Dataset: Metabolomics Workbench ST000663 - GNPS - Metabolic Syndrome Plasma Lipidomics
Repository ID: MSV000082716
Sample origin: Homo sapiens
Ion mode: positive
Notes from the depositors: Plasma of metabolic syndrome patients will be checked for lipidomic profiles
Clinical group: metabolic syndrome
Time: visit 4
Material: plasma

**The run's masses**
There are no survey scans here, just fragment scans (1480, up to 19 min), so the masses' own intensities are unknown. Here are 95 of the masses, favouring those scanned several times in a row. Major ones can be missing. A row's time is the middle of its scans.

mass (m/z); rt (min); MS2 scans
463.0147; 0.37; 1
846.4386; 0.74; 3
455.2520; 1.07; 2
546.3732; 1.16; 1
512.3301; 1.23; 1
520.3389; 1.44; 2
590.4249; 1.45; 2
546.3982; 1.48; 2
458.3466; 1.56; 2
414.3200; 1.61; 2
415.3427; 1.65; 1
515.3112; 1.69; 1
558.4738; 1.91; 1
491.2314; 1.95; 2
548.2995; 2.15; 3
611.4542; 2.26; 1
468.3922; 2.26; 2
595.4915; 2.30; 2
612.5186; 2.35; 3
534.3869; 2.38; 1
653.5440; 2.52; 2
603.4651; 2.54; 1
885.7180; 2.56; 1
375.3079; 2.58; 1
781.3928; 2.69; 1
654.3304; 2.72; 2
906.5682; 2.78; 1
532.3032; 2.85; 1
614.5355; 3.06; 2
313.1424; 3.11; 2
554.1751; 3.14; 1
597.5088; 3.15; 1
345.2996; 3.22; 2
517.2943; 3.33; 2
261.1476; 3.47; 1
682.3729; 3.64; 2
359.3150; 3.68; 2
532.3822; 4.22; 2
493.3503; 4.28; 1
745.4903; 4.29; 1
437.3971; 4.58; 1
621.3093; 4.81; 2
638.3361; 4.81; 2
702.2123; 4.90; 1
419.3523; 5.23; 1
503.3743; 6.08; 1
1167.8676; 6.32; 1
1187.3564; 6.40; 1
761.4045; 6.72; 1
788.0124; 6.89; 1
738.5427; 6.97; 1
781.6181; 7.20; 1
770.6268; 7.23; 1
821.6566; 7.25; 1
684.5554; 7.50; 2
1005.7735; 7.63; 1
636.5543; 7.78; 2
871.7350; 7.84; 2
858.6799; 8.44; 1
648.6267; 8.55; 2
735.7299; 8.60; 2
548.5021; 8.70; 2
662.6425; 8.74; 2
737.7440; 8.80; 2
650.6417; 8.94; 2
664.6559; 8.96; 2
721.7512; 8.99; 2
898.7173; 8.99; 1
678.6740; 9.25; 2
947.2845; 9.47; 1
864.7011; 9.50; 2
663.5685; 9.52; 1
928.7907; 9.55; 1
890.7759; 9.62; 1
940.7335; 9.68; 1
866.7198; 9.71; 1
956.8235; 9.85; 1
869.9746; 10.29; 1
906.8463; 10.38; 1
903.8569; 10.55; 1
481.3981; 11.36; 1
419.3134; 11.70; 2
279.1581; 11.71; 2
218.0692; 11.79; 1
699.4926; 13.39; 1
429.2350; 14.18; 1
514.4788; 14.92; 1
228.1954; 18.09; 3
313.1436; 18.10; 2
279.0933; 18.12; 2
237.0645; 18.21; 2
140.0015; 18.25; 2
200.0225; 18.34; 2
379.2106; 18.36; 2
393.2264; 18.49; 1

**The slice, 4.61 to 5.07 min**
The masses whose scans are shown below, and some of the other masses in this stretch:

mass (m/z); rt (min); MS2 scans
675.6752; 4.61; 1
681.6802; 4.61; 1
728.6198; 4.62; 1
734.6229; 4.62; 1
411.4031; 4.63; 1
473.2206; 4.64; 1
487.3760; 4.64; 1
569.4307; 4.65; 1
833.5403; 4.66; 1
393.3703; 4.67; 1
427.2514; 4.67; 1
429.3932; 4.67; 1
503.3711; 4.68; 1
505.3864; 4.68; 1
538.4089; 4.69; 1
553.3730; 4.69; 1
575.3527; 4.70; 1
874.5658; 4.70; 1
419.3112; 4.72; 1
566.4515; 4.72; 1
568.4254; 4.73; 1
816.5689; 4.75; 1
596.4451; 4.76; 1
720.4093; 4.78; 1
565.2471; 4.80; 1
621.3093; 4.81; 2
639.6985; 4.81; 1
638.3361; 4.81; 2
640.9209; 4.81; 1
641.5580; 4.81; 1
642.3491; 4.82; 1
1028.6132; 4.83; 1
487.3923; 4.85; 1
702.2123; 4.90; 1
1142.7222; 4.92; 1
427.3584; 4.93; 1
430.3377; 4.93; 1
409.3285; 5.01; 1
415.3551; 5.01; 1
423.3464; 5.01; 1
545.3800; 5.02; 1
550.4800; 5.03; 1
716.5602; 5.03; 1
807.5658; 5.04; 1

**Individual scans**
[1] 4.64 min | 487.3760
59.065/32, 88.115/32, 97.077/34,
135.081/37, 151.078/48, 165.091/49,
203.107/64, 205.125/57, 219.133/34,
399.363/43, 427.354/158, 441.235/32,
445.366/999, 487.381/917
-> Best ion formula, uncertain: C31H51O4+. This scan alone may not settle the call.
Peak assignments:
487.381 C31H51O4+ precursor
445.366 C29H49O3+ (loss of C2H2O)
399.363 C28H47O+ (loss of C3H4O3)
203.107 C13H15O2+
165.091 C10H13O2+

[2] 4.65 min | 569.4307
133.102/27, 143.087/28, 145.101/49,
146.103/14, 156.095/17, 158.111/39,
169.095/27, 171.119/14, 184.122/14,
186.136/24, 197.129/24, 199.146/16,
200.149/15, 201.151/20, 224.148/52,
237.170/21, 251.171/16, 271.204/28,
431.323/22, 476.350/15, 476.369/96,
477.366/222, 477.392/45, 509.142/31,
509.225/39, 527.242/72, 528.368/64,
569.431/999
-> By mass alone: 145.101 C11H13+, 133.102 C10H13+.

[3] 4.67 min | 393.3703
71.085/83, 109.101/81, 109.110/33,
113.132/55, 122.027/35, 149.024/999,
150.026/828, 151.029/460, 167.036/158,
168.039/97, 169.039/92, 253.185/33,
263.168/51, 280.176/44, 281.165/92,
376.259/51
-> Best ion formula, uncertain: C26H49O2+. This ion alone may not settle the call. Some main peaks are unassigned, so the spectrum may be mixed.

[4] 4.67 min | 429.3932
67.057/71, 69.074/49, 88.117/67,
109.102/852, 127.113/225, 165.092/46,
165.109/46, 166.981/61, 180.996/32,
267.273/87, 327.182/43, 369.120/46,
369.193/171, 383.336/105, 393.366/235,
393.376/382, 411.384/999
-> Best ion formula, uncertain: C26H53O4+. This ion alone may not settle the call.
Peak assignments:
411.384 C26H51O3+ (loss of H2O)
393.376 C26H49O2+ (loss of 2 H2O)
127.113 C8H15O+
109.102 C8H13+

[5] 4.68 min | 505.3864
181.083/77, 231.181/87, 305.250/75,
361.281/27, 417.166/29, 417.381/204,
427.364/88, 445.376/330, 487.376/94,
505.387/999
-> Best ion formula, uncertain: C31H53O5+. This ion alone may not settle the call.

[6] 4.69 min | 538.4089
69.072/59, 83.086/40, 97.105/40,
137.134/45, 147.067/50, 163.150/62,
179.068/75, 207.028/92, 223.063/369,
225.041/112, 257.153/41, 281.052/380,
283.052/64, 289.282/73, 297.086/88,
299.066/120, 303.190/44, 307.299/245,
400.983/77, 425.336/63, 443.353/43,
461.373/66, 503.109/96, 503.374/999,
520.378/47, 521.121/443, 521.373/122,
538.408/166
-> Reads as siloxane background ion.

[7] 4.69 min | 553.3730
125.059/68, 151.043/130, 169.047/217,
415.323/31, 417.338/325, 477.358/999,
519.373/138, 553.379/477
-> Best ion formula, uncertain: C31H53O8+. This ion alone may not settle the call.
Peak assignments:
553.379 C31H53O8+ precursor
477.358 C29H49O5+ (loss of C2H4O3)
417.338 C27H45O3+
125.059 C7H9O2+

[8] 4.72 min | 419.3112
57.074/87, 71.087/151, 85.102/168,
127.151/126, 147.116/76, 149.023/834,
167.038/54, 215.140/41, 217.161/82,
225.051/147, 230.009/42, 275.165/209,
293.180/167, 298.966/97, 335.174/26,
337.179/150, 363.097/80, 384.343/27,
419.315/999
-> Composition C26H43O4+; not identified further. This scan alone may not settle the call.
Peak assignments:
419.315 C26H43O4+ precursor
275.165 C17H23O3+
149.023 C8H5O3+
85.102 C6H13+
Possible structures for C26H42O4 [M+H]+ (probability):
bis(4,5-dimethylheptyl) benzene-1,2-dicarboxylate, CCC(C)C(C)CCCOC(=O)c1ccccc1C(=O)OCCCC(C)C(C)CC: 0.04
Bis(3,5,5-trimethylhexyl) phthalate, CC(CCOC(=O)c1ccccc1C(=O)OCCC(C)CC(C)(C)C)CC(C)(C)C: 0.03
Diisononyl phthalate, CC(C)CCCCCCOC(=O)c1ccccc1C(=O)OCCCCCCC(C)C: 0.03
none of these: 0.90

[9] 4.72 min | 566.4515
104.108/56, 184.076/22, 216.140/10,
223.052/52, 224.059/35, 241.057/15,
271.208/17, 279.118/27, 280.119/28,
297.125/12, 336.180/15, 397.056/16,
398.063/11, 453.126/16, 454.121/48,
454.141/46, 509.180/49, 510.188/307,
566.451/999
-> Best ion formula, uncertain: C30H65NO6P+.

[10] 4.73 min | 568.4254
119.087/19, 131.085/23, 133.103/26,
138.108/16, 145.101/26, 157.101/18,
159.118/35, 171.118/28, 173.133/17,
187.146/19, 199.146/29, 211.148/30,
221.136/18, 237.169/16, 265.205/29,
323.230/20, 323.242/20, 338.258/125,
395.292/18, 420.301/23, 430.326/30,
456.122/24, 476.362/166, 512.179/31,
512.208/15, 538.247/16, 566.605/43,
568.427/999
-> By mass alone: 173.133 C13H17+, 171.118 C13H15+, 159.118 C12H15+, 157.101 C12H13+, 145.101 C11H13+, 131.085 C10H11+, 119.087 C9H11+.

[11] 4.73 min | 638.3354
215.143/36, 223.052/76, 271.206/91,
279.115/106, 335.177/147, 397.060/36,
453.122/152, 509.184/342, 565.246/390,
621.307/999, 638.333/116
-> Best ion formula, uncertain: C33H54NO7P2+.
Peak assignments:
638.333 C33H54NO7P2+ precursor
565.246 C29H43O7P2+ (loss of C4H11N)
509.184 C25H35O7P2+
453.122 C21H27O7P2+
279.115 C15H20O3P+
271.206 C19H27O+
223.052 C11H12O3P+
Possible structures for C33H50O7P2 [M+NH4]+ (probability):
CC(C)(C)c1ccc(OP2OCC3(CO2)COP(=O)(Oc2ccc(C(C)(C)C)cc2C(C)(C)C)OC3)c(C(C)(C)C)c1: 0.39
none of these: 0.61

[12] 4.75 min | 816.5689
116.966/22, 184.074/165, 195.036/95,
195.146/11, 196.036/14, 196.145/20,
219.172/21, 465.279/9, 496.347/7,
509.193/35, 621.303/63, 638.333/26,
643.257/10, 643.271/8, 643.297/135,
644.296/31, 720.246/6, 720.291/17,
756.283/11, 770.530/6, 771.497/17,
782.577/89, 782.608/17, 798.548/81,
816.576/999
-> Best ion formula, uncertain: C44H83NO10P+. This scan alone may not settle the call.

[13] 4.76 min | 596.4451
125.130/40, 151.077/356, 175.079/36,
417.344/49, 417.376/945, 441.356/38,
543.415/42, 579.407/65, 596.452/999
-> A weak lead: PC O-23:0, C31H64NO7P, [M+H]+. What was isolated is the M+2 isotope of that ion.

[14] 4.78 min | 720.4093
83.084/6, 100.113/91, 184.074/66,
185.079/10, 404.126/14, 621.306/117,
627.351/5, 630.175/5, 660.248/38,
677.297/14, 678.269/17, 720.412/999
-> By mass alone: 100.113 C6H14N+. Ranked ion formulas (unconfirmed): C42H58NO9+, score 0.10.

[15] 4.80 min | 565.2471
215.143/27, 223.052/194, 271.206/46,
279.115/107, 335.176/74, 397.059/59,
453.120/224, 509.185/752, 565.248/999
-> Best ion formula, uncertain: C29H43O7P2+.
Peak assignments:
565.248 C29H43O7P2+ precursor
509.185 C25H35O7P2+ (loss of C4H8)
397.059 C17H19O7P2+
279.115 C15H20O3P+
271.206 C19H27O+
223.052 C11H12O3P+

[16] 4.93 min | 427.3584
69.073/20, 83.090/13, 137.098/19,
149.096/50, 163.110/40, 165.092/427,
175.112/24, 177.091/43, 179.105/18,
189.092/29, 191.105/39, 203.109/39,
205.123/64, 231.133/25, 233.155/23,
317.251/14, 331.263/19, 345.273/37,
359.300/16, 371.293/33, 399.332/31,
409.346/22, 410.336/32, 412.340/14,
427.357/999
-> Composition C29H47O2+; not identified further.
Peak assignments:
427.357 C29H47O2+ precursor
409.346 C29H45O+ (loss of H2O)
371.293 C25H39O2+ (loss of C4H8)
331.263 C22H35O2+ (loss of C7H12)
233.155 C15H21O2+
205.123 C13H17O2+
189.092 C12H13O2+
177.091 C11H13O2+
175.112 C12H15O+
165.092 C10H13O2+
149.096 C10H13O+
Possible structures for C29H46O2 [M+H]+ (probability):
CC(C)=CCCC(C)=CCCC(C)CCCC1(C)CCc2c(C)c(O)c(C)c(C)c2O1: 0.48
none of these: 0.52

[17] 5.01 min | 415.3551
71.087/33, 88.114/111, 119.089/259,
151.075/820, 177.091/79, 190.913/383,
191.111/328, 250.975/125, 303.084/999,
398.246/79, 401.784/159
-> Composition C28H47O2+; not identified further. This scan alone may not settle the call.

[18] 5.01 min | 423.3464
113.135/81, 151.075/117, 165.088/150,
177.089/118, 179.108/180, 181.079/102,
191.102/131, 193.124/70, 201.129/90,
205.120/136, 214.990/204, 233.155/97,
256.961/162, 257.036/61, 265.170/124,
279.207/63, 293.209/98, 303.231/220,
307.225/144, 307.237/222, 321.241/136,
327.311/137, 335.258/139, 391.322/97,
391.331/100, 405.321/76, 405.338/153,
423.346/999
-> Losses from the precursor: H2O to 405.338, CH4O to 391.322.

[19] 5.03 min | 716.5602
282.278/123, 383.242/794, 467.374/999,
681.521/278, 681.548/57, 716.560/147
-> Ranked ion formulas (unconfirmed): C40H79NO7P+, score 0.16.

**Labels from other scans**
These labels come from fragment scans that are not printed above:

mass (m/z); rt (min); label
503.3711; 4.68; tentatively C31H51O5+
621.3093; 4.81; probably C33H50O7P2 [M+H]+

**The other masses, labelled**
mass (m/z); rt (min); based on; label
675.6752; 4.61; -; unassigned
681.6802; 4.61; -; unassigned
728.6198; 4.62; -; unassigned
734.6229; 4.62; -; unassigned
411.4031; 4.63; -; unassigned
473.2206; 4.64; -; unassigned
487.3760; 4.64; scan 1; tentatively C31H51O4+
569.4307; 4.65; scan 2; unassigned
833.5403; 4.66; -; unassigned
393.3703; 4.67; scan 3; tentatively C26H49O2+ (the spectrum may be mixed)
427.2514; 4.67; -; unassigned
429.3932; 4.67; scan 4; tentatively C26H53O4+
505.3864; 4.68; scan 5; tentatively C31H53O5+
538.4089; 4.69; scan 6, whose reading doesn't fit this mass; unassigned
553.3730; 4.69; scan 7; tentatively C31H53O8+
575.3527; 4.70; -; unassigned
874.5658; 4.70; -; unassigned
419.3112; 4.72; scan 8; probably C26H43O4+
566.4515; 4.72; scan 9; tentatively C30H65NO6P+
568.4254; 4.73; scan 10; unassigned
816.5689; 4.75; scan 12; tentatively C44H83NO10P+
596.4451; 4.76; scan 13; perhaps an isotope peak of C31H65NO7P+
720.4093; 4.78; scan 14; unassigned
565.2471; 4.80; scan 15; tentatively C29H43O7P2+
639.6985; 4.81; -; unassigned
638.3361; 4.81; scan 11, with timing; probably [M+NH4]+ of the molecule that gives 621.3093 (C33H50O7P2)
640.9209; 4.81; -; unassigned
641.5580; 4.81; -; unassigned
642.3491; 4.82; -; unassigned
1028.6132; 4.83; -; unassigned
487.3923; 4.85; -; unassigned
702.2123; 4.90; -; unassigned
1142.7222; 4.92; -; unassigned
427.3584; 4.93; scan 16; C29H47O2+
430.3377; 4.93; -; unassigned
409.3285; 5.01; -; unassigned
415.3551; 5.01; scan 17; probably C28H47O2+
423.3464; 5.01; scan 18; unassigned
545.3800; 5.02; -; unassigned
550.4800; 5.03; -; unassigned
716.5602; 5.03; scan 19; unassigned
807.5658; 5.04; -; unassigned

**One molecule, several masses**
- At 4.81 min, 2 masses probably come from one molecule, C33H50O7P2: 621.3093 [M+H]+ and 638.3361 [M+NH4]+.